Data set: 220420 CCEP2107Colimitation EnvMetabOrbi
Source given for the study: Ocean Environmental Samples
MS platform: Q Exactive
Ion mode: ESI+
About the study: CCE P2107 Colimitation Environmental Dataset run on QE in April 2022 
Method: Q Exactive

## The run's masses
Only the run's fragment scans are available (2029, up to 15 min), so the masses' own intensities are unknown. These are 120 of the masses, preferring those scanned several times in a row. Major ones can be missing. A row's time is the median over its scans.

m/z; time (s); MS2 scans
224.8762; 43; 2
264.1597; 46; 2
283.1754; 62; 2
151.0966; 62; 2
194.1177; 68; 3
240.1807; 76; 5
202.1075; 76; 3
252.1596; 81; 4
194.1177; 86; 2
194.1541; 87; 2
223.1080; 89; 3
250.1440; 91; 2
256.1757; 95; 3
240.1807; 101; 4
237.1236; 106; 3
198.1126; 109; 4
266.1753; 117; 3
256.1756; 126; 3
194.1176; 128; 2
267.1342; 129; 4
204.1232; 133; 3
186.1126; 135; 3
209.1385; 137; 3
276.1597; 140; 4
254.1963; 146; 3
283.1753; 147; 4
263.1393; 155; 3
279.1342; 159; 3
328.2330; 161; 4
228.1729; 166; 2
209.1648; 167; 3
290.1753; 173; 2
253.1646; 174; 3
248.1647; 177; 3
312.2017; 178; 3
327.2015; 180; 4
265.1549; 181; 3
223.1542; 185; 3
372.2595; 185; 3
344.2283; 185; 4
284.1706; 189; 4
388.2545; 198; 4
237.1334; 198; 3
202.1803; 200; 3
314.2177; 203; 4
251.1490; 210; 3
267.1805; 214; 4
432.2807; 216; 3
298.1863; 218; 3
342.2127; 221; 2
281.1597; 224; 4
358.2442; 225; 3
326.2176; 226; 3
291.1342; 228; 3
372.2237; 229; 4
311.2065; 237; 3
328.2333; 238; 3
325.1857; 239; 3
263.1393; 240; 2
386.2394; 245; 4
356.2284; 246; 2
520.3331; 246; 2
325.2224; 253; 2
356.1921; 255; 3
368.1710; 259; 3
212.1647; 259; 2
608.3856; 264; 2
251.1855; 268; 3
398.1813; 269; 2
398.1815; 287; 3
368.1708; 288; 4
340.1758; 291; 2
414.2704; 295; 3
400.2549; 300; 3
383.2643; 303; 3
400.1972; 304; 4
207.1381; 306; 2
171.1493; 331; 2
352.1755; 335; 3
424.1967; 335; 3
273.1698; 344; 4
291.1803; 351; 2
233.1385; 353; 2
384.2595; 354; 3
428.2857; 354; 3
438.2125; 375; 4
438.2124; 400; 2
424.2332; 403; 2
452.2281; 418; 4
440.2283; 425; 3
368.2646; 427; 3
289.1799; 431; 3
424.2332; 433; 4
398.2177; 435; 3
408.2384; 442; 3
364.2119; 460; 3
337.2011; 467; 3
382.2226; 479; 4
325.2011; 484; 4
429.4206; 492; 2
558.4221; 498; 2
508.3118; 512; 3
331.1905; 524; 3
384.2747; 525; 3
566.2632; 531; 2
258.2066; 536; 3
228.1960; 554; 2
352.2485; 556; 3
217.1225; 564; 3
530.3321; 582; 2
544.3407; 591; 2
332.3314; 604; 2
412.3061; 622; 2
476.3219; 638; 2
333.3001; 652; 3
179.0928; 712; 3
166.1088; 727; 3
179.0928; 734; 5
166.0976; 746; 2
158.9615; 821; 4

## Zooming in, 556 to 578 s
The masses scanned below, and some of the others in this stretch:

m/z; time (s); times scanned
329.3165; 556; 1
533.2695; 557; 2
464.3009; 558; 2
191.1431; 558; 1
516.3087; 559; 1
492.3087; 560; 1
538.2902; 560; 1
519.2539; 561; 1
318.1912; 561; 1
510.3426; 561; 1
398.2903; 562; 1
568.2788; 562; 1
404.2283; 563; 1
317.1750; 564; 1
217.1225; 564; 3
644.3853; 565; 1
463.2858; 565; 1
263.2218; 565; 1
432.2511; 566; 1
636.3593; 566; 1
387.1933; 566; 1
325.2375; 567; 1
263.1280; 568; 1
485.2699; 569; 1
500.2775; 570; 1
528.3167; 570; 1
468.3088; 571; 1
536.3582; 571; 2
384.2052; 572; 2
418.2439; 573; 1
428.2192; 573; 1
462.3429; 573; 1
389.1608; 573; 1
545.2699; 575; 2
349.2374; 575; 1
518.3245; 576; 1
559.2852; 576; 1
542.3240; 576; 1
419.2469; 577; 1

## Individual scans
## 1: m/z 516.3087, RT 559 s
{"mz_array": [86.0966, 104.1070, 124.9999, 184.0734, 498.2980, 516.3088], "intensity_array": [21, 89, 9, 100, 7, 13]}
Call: Level 3: LPC 18:4 | C26H46NO7P | [M+H]+.
Peaks:
- 516.3088 precursor
- 498.2980 C26H45NO6P+ loss of H2O
- 184.0734 C5H15NO4P+
- 124.9999 C2H6O4P+
- 104.1070 C5H14NO+
- 86.0966 C5H12N+

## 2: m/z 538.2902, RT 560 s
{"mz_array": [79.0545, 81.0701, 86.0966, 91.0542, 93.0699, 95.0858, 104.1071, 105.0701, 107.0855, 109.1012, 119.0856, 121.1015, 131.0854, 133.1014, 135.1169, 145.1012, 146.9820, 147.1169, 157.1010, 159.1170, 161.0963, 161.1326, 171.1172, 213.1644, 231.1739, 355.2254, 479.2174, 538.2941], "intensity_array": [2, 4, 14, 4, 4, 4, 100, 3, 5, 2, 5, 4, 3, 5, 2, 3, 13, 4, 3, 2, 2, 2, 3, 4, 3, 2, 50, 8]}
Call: Appears at about the same time as scan 1, and together they fit one molecule, C26H46NO7P, as [M+H]+ there and [M+Na]+ here. A weak lead: LPC 18:4, C26H46NO7P, [M+Na]+. (p = 0.57).
Peaks:
- 538.2941 precursor
- 479.2174 C23H37NaO7P+ loss of C3H9N
- 147.1169 C11H15+
- 146.9820 C2H5NaO4P+
- 133.1014 C10H13+
- 119.0856 C9H11+
- 107.0855 C8H11+
- 104.1071 C5H14NO+
- 95.0858 C7H11+
- 86.0966 C5H12N+
- 81.0701 C6H9+

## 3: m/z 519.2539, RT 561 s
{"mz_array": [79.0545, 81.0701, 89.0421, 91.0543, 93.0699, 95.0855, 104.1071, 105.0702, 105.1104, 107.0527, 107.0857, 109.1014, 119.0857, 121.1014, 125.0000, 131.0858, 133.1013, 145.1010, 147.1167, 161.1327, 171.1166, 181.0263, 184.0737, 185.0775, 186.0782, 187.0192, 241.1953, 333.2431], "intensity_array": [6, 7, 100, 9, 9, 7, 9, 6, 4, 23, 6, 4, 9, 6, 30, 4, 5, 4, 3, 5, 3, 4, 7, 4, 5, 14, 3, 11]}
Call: Best ion formula, uncertain: C25H44O7PS+. (p = 0.70).
Peaks:
- 333.2431 C21H33O3+ loss of C4H11O4PS
- 187.0192 C4H12O4PS+
- 181.0263 C5H10O5P+
- 161.1327 C12H17+
- 133.1013 C10H13+
- 125.0000 C2H6O4P+
- 121.1014 C9H13+
- 119.0857 C9H11+
- 107.0857 C8H11+
- 107.0527 C4H11OS+
- 105.0702 C8H9+
- 95.0855 C7H11+
- 93.0699 C7H9+
- 91.0543 C7H7+
- 89.0421 C4H9S+
- 81.0701 C6H9+
- 79.0545 C6H7+

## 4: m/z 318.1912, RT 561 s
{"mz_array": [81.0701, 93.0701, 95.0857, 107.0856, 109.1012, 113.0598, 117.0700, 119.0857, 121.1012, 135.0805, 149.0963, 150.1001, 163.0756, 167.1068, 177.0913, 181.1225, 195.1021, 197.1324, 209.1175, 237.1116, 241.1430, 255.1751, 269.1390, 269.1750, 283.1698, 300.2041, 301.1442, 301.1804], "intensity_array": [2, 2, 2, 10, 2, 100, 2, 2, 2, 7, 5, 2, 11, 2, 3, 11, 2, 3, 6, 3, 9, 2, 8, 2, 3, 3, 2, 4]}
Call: Likely formula C15H24O6 ([M+NH4]+, ion C15H28NO6+). (p = 0.94).
Peaks:
- 269.1390 C14H21O5+
- 241.1430 C13H21O4+ loss of C2H7NO2
- 209.1175 C12H17O3+
- 181.1225 C11H17O2+ loss of C4H11NO4
- 163.0756 C10H11O2+
- 149.0963 C10H13O+
- 135.0805 C9H11O+
- 113.0598 C6H9O2+
- 107.0856 C8H11+

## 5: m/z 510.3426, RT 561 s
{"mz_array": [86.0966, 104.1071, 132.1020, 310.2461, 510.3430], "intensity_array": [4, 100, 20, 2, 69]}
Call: [M+H]+ of C28H47NO7; probably LDGCC 18:4, CCC=CCC=CCC=CCC=CCCCCC(=O)OCC(O)COC(OCC[N+](C)(C)C)C(=O)[O-] or a near isomer. (p = 0.78).
Peaks:
- 510.3430 precursor
- 132.1020 C6H14NO2+
- 104.1071 C5H14NO+

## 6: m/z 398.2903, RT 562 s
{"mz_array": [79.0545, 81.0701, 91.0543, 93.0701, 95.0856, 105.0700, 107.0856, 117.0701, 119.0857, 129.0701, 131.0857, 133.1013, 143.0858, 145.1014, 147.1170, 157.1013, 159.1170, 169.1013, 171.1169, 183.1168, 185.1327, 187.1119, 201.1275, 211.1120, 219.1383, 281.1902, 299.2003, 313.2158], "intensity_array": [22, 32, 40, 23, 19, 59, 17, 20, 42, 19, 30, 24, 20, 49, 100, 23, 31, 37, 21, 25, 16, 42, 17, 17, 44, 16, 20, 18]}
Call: Likely formula C22H36O5 ([M+NH4]+, ion C22H40NO5+). (p = 0.97).
Peaks:
- 313.2158 C21H29O2+
- 299.2003 C20H27O2+
- 281.1902 C20H25O+
- 211.1120 C15H15O+
- 201.1275 C14H17O+
- 187.1119 C13H15O+
- 185.1327 C14H17+
- 183.1168 C14H15+
- 171.1169 C13H15+
- 169.1013 C13H13+
- 159.1170 C12H15+
- 157.1013 C12H13+
- 147.1170 C11H15+
- 145.1014 C11H13+
- 143.0858 C11H11+
- 133.1013 C10H13+
- 131.0857 C10H11+
- 129.0701 C10H9+
- 119.0857 C9H11+
- 117.0701 C9H9+
- 107.0856 C8H11+
- 105.0700 C8H9+
- 95.0856 C7H11+
- 93.0701 C7H9+
- 91.0543 C7H7+
- 81.0701 C6H9+
- 79.0545 C6H7+

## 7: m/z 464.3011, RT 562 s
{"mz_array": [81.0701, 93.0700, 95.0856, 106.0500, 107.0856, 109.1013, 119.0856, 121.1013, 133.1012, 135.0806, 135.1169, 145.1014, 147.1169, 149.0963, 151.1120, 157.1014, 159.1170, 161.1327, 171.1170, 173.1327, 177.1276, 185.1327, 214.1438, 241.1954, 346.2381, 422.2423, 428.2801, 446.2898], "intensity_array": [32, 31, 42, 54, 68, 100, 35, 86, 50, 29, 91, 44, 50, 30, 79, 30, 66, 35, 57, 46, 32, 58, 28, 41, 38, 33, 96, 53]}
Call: Ion formula C26H42NO6+; adduct and structure open. (p = 1.00).
Peaks:
- 446.2898 C26H40NO5+ loss of H2O
- 428.2801 C26H38NO4+ loss of 2 H2O
- 346.2381 C21H32NO3+ loss of C5H10O3
- 241.1954 C18H25+
- 214.1438 C11H20NO3+
- 185.1327 C14H17+
- 177.1276 C12H17O+
- 173.1327 C13H17+
- 171.1170 C13H15+
- 161.1327 C12H17+
- 159.1170 C12H15+
- 157.1014 C12H13+
- 151.1120 C10H15O+
- 149.0963 C10H13O+
- 147.1169 C11H15+
- 145.1014 C11H13+
- 135.1169 C10H15+
- 135.0806 C9H11O+
- 133.1012 C10H13+
- 121.1013 C9H13+
- 119.0856 C9H11+
- 109.1013 C8H13+
- 107.0856 C8H11+
- 106.0500 C3H8NO3+
- 95.0856 C7H11+
- 93.0700 C7H9+
- 81.0701 C6H9+

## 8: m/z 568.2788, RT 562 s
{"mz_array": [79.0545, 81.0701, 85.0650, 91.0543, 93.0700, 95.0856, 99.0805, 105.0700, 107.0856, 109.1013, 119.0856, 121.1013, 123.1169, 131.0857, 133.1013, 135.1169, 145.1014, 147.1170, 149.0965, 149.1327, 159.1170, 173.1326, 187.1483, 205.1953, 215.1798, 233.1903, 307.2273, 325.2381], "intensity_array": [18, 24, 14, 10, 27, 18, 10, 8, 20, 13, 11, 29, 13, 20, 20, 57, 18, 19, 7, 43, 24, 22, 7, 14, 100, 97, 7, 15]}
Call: A weak lead: SQMG 16:3, C25H42O11S, [M+NH4]+. (p = 0.73).
Peaks:
- 325.2381 C19H33O4+
- 307.2273 C19H31O3+
- 233.1903 C16H25O+
- 215.1798 C16H23+
- 205.1953 C15H25+
- 187.1483 C14H19+
- 173.1326 C13H17+
- 159.1170 C12H15+
- 149.1327 C11H17+
- 149.0965 C10H13O+
- 147.1170 C11H15+
- 145.1014 C11H13+
- 135.1169 C10H15+
- 133.1013 C10H13+
- 131.0857 C10H11+
- 123.1169 C9H15+
- 121.1013 C9H13+
- 119.0856 C9H11+
- 109.1013 C8H13+
- 107.0856 C8H11+
- 105.0700 C8H9+
- 99.0805 C6H11O+
- 95.0856 C7H11+
- 93.0700 C7H9+
- 91.0543 C7H7+
- 85.0650 C5H9O+
- 81.0701 C6H9+
- 79.0545 C6H7+

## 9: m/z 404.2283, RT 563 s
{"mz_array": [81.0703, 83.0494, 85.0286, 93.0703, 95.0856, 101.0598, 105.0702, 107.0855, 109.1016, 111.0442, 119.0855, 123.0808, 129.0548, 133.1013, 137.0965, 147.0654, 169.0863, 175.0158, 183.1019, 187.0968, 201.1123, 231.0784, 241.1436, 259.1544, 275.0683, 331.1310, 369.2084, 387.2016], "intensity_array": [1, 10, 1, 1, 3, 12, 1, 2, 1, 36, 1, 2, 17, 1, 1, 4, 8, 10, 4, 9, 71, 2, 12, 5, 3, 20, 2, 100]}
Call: Likely formula C19H30O8 ([M+NH4]+, ion C19H34NO8+). (p = 0.95).
Peaks:
- 387.2016 C19H31O8+ loss of NH3
- 259.1544 C13H23O5+ loss of C6H11NO3
- 241.1436 C13H21O4+ loss of C6H13NO4
- 201.1123 C10H17O4+
- 187.0968 C9H15O4+
- 169.0863 C9H13O3+
- 147.0654 C6H11O4+
- 129.0548 C6H9O3+
- 111.0442 C6H7O2+
- 101.0598 C5H9O2+
- 83.0494 C5H7O+

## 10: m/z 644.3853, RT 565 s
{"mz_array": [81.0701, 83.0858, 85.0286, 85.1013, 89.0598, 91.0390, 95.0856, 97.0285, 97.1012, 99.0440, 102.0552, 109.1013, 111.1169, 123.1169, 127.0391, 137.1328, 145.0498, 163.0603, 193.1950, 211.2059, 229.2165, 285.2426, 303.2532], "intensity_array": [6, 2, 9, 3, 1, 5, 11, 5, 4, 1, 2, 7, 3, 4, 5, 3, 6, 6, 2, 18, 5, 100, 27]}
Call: Best ion formula, uncertain: C29H58NO14+.
Peaks:
- 303.2532 C17H35O4+
- 285.2426 C17H33O3+
- 229.2165 C14H29O2+
- 211.2059 C14H27O+
- 163.0603 C6H11O5+
- 145.0498 C6H9O4+
- 127.0391 C6H7O3+
- 123.1169 C9H15+
- 109.1013 C8H13+
- 97.1012 C7H13+
- 97.0285 C5H5O2+
- 95.0856 C7H11+
- 91.0390 C3H7O3+
- 85.0286 C4H5O2+
- 81.0701 C6H9+

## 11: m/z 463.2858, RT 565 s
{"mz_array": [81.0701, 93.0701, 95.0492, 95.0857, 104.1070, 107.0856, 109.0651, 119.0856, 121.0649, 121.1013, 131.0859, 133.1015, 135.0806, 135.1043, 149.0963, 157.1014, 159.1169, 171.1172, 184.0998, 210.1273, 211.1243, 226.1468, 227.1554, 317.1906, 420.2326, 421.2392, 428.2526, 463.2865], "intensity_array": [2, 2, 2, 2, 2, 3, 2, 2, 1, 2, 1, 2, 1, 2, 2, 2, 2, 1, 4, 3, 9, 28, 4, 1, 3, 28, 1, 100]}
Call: Losses from the precursor: C3H6 to 421.2392. Small ions: 171.1172 C13H15+, 159.1169 C12H15+, 157.1014 C12H13+, 149.0963 C10H13O+, 135.0806 C9H11O+, 133.1015 C10H13+, 121.1013 C9H13+, 119.0856 C9H11+, 109.0651 C7H9O+, 107.0856 C8H11+, 104.1070 C5H14NO+, 95.0857 C7H11+, 95.0492 C6H7O+, 93.0701 C7H9+, 81.0701 C6H9+. Formula: undetermined. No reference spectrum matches.

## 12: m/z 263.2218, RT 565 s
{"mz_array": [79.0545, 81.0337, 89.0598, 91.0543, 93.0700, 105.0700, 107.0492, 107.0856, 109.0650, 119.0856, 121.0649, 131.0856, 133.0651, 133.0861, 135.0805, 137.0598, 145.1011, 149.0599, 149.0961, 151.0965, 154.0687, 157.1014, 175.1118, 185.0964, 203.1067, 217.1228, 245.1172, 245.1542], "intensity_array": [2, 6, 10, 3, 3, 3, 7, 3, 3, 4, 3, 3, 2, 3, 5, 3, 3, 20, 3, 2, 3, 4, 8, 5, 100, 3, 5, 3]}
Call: Ion formula C14H31O4+; adduct and structure open. A better scan would help confirm this. Much of the strong signal is not assigned to this ion.

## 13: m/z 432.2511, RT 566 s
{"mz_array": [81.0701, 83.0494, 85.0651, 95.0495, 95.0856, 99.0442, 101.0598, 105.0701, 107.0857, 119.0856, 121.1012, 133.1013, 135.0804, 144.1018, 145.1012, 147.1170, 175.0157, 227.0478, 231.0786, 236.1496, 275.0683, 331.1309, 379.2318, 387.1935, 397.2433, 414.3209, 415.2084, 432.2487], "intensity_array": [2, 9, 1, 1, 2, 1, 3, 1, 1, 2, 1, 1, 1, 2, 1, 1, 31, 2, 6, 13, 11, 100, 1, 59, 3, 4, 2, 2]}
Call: Losses from the precursor: C2H7N to 387.1935. Small ions: 83.0494 C5H7O+. Tentative formulas, best first: C21H39NO6P+, score 0.33. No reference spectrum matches.

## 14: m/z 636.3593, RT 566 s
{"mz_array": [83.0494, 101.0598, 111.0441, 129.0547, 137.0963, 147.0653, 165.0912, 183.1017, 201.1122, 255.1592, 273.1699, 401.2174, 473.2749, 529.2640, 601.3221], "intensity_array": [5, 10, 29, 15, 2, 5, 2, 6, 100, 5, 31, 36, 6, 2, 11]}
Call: Likely formula C30H50O13 ([M+NH4]+, ion C30H54NO13+). (p = 0.92).
Peaks:
- 601.3221 C30H49O12+ loss of H2O + NH3
- 473.2749 C24H41O9+ loss of C6H13NO4
- 401.2174 C20H33O8+
- 273.1699 C14H25O5+
- 255.1592 C14H23O4+
- 201.1122 C10H17O4+
- 183.1017 C10H15O3+
- 147.0653 C6H11O4+
- 129.0547 C6H9O3+
- 111.0441 C6H7O2+
- 101.0598 C5H9O2+
- 83.0494 C5H7O+
Structure candidates for C30H50O13 [M+NH4]+, most likely first:
- O=C(O)CCCCC(=O)OCCCCOC(=O)CCCCC(=O)OCCCCOC(=O)CCCCC(=O)OCCCCO (in silico): 0.19
- not listed: 0.81

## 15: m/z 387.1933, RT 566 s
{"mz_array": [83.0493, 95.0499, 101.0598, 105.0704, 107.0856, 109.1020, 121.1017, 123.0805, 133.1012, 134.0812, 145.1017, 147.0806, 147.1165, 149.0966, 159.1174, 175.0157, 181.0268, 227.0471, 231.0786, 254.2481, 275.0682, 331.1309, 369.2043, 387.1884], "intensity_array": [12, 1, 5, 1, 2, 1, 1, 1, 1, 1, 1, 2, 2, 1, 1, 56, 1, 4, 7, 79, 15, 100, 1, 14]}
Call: Likely formula C21H26N2O5 ([M+H]+, ion C21H27N2O5+).

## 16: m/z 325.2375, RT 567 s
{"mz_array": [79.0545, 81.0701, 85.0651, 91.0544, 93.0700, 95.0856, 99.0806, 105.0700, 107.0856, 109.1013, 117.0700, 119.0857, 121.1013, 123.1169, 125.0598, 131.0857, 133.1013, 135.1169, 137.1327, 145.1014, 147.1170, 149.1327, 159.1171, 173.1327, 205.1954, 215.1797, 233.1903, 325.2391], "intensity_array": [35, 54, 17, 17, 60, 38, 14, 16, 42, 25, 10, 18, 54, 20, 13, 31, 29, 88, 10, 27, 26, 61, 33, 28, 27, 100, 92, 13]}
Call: Probably MG 16:3, C19H32O4, as [M+H]+. (p = 0.88).
Peaks:
- 325.2391 precursor
- 233.1903 C16H25O+ loss of C3H8O3
- 215.1797 C16H23+
- 205.1954 C15H25+ loss of C4H8O4
- 173.1327 C13H17+
- 159.1171 C12H15+
- 149.1327 C11H17+ loss of C8H16O4
- 147.1170 C11H15+ loss of C8H18O4
- 145.1014 C11H13+
- 137.1327 C10H17+ loss of C9H16O4
- 135.1169 C10H15+ loss of C9H18O4
- 133.1013 C10H13+ loss of C9H20O4
- 131.0857 C10H11+
- 125.0598 C7H9O2+
- 123.1169 C9H15+
- 121.1013 C9H13+
- 119.0857 C9H11+
- 117.0700 C9H9+
- 109.1013 C8H13+
- 107.0856 C8H11+
- 105.0700 C8H9+
- 99.0806 C6H11O+
- 95.0856 C7H11+
- 93.0700 C7H9+
- 91.0544 C7H7+
- 85.0651 C5H9O+
- 81.0701 C6H9+
- 79.0545 C6H7+

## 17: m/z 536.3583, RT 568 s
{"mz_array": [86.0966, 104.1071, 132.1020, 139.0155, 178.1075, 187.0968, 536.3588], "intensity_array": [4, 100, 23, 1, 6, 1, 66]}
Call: Best ion formula, uncertain: C30H50NO7+. A better scan would help confirm this. (p = 0.87).
Peaks:
- 536.3588 precursor
- 178.1075 C7H16NO4+
- 132.1020 C6H14NO2+
- 104.1071 C5H14NO+
- 86.0966 C5H12N+

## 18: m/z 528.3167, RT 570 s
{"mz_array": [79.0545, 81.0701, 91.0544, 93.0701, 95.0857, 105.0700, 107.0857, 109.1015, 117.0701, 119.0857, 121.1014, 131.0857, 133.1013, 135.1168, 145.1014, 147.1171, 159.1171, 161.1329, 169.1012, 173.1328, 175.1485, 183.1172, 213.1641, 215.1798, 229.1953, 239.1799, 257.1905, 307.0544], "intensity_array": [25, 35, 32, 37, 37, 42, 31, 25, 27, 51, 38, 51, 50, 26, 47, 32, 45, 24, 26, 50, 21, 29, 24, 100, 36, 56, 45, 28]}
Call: Best ion formula, uncertain: C27H46NO9+. (p = 0.60).
Peaks:
- 257.1905 C18H25O+
- 239.1799 C18H23+
- 229.1953 C17H25+
- 215.1798 C16H23+
- 213.1641 C16H21+
- 183.1172 C14H15+
- 175.1485 C13H19+
- 173.1328 C13H17+
- 169.1012 C13H13+
- 161.1329 C12H17+
- 159.1171 C12H15+
- 147.1171 C11H15+
- 145.1014 C11H13+
- 135.1168 C10H15+
- 133.1013 C10H13+
- 131.0857 C10H11+
- 121.1014 C9H13+
- 119.0857 C9H11+
- 117.0701 C9H9+
- 109.1015 C8H13+
- 107.0857 C8H11+
- 105.0700 C8H9+
- 95.0857 C7H11+
- 93.0701 C7H9+
- 91.0544 C7H7+
- 81.0701 C6H9+
- 79.0545 C6H7+

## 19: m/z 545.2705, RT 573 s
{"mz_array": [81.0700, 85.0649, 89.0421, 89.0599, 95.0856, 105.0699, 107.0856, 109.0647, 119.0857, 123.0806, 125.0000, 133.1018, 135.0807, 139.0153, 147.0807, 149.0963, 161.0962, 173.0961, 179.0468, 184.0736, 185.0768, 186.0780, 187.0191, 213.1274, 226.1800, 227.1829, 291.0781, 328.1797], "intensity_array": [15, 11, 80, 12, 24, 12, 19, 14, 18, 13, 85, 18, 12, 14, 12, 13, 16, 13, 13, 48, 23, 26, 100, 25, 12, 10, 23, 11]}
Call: Small ions: 149.0963 C10H13O+, 135.0807 C9H11O+, 123.0806 C8H11O+, 119.0857 C9H11+, 109.0647 C7H9O+, 107.0856 C8H11+, 105.0699 C8H9+, 95.0856 C7H11+, 89.0599 C4H9O2+, 85.0649 C5H9O+, 81.0700 C6H9+. Formula: undetermined. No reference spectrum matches.

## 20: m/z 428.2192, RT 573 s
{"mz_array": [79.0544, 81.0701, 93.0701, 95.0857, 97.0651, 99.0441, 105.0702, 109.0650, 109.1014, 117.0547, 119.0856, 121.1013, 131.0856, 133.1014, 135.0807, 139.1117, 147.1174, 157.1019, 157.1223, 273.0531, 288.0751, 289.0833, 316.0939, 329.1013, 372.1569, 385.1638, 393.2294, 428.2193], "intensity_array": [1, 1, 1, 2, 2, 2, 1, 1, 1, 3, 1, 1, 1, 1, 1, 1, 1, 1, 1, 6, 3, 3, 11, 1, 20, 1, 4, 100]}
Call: Likely metal adduct ion. (p = 0.66)

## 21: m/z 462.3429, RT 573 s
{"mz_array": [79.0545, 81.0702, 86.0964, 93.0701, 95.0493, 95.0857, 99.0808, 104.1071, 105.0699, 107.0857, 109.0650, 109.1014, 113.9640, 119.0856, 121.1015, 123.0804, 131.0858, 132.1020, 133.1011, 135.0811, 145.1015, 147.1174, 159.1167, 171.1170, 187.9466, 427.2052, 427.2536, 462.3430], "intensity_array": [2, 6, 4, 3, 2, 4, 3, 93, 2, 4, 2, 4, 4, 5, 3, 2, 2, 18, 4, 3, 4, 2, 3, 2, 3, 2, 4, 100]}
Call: [M+H]+ of C24H47NO7; a weak lead is LDGCC 14:0, CCCCCCCCCCCCCC(=O)OCC(O)COC(OCC[N+](C)(C)C)C(=O)[O-] or something close to it. (p = 0.64).
Peaks:
- 462.3430 precursor
- 133.1011 C10H13+
- 132.1020 C6H14NO2+
- 119.0856 C9H11+
- 109.1014 C8H13+
- 107.0857 C8H11+
- 104.1071 C5H14NO+
- 95.0857 C7H11+
- 86.0964 C5H12N+
- 81.0702 C6H9+
Structure candidates for C24H47NO7 [M+H]+, most likely first:
- LDGCC 14:0, CCCCCCCCCCCCCC(=O)OCC(O)COC(OCC[N+](C)(C)C)C(=O)[O-]: 0.43
- not listed: 0.57

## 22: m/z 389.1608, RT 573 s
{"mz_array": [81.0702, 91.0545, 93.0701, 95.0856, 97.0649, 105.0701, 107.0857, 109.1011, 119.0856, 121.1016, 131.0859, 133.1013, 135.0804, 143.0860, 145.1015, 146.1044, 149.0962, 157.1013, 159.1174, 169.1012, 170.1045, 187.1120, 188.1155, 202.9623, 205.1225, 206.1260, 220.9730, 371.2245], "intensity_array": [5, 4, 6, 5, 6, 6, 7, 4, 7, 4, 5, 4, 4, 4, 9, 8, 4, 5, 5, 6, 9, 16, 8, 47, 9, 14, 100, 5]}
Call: Likely formula C16H30O7S ([M+Na]+, ion C16H30NaO7S+). (p = 0.88). Likely class: Fatty Acyls. This ion alone may not settle the call.
Peaks:
- 220.9730 C4H6NaO7S+ loss of C12H24
- 205.1225 C13H17O2+
- 202.9623 C4H4NaO6S+ loss of C12H26O
- 187.1120 C13H15O+
- 169.1012 C13H13+
- 159.1174 C12H15+
- 157.1013 C12H13+
- 145.1015 C11H13+
- 143.0860 C11H11+
- 131.0859 C10H11+
- 119.0856 C9H11+
- 107.0857 C8H11+
- 105.0701 C8H9+
- 97.0649 C6H9O+
- 95.0856 C7H11+
- 93.0701 C7H9+
- 81.0702 C6H9+

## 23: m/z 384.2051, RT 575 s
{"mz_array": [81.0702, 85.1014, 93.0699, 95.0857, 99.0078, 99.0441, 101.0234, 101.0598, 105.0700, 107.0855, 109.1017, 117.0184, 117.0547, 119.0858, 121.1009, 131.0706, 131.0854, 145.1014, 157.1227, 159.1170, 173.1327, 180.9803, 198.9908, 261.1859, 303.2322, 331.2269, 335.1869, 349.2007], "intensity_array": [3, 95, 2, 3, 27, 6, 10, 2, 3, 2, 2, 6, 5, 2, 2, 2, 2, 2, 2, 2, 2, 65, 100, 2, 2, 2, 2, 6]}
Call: Likely formula C16H30O7S ([M+NH4]+, ion C16H34NO7S+). (p = 0.97).
Peaks:
- 198.9908 C4H7O7S+ loss of C12H27N
- 180.9803 C4H5O6S+
- 117.0547 C5H9O3+
- 117.0184 C4H5O4+
- 101.0234 C4H5O3+
- 99.0441 C5H7O2+
- 99.0078 C4H3O3+
- 85.1014 C6H13+
Structure candidates for C16H30O7S [M+NH4]+, most likely first:
- 1,4-di(hexan-2-yloxy)-1,4-dioxobutane-2-sulfonic acid, CCCCC(C)OC(=O)CC(C(=O)OC(C)CCCC)S(=O)(=O)O: 0.06
- CC(C)CC(C)OC(=O)CC(C(=O)OC(C)CC(C)C)S(=O)(=O)O: 0.05
- 1,4-bis(2-ethylbutoxy)-1,4-dioxobutane-2-sulfonic acid, CCC(CC)COC(=O)CC(C(=O)OCC(CC)CC)S(=O)(=O)O: 0.04
- 1,4-dihexoxy-1,4-dioxobutane-2-sulfonic acid, CCCCCCOC(=O)CC(C(=O)OCCCCCC)S(=O)(=O)O: 0.03
- CC(OC(=O)CC(C(=O)OC(C)C(C)(C)C)S(=O)(=O)O)C(C)(C)C: 0.03
- not listed: 0.79

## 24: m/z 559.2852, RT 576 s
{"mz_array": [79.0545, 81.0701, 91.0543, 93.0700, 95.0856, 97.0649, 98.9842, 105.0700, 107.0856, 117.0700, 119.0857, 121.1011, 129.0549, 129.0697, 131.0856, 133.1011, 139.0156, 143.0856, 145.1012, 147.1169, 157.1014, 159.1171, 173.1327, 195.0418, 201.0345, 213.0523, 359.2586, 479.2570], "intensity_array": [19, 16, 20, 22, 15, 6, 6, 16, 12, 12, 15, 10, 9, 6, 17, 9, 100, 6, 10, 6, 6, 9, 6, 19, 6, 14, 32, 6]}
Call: Best ion formula, uncertain: C28H48O7PS+. (p = 0.85).
Peaks:
- 479.2570 C26H40O6P+
- 359.2586 C23H35O3+
- 213.0523 C6H14O6P+
- 195.0418 C6H12O5P+
- 173.1327 C13H17+
- 159.1171 C12H15+
- 157.1014 C12H13+
- 147.1169 C11H15+
- 145.1012 C11H13+
- 143.0856 C11H11+
- 139.0156 C3H8O4P+
- 133.1011 C10H13+
- 131.0856 C10H11+
- 129.0697 C10H9+
- 129.0549 C6H9O3+
- 121.1011 C9H13+
- 119.0857 C9H11+
- 117.0700 C9H9+
- 107.0856 C8H11+
- 105.0700 C8H9+
- 98.9842 H4O4P+
- 97.0649 C6H9O+
- 95.0856 C7H11+
- 93.0700 C7H9+
- 91.0543 C7H7+
- 81.0701 C6H9+
- 79.0545 C6H7+

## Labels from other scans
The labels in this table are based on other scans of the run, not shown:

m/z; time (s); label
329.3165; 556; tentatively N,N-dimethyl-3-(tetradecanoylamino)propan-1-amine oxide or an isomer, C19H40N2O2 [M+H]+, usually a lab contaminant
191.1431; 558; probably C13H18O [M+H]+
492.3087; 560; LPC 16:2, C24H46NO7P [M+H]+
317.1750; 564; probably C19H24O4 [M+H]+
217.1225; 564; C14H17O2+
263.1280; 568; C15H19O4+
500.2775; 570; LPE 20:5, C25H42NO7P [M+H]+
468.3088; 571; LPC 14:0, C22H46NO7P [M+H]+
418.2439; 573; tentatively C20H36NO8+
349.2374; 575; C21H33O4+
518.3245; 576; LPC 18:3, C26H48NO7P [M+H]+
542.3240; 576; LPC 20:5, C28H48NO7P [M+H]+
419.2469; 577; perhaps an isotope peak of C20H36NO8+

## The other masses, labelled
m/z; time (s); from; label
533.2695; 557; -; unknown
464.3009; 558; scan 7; C26H42NO6+
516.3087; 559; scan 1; LPC 18:4, C26H46NO7P [M+H]+
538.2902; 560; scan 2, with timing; probably [M+Na]+ of the molecule that gives 516.3087 (LPC 18:4)
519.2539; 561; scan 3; tentatively C25H44O7PS+
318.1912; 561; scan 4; probably C15H24O6 [M+NH4]+
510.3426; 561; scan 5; likely LDGCC 18:4 or an isomer, C28H47NO7 [M+H]+
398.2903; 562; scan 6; probably C22H36O5 [M+NH4]+
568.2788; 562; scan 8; tentatively SQMG 16:3, C25H42O11S [M+NH4]+
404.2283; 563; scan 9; probably C19H30O8 [M+NH4]+
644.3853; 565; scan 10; tentatively C29H58NO14+
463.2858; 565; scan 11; unknown
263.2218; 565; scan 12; probably C14H31O4+ (the spectrum may be mixed)
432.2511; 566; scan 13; unknown
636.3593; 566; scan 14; probably C30H50O13 [M+NH4]+
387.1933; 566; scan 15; probably C21H26N2O5 [M+H]+
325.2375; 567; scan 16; likely MG 16:3, C19H32O4 [M+H]+
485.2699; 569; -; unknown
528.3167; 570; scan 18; tentatively C27H46NO9+
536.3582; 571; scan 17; tentatively C30H50NO7+
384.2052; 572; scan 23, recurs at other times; probably C16H30O7S [M+NH4]+ (perhaps background, or a peak's tail)
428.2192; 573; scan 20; probably a metal adduct ion
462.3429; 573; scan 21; tentatively LDGCC 14:0 or an isomer, C24H47NO7 [M+H]+
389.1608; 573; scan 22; probably C16H30O7S [M+Na]+
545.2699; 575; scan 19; unknown
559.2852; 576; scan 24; tentatively C28H48O7PS+

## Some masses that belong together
- At 559 s, 2 masses probably come from one molecule, LPC 18:4 (C26H46NO7P): 516.3087 [M+H]+ and 538.2902 [M+Na]+.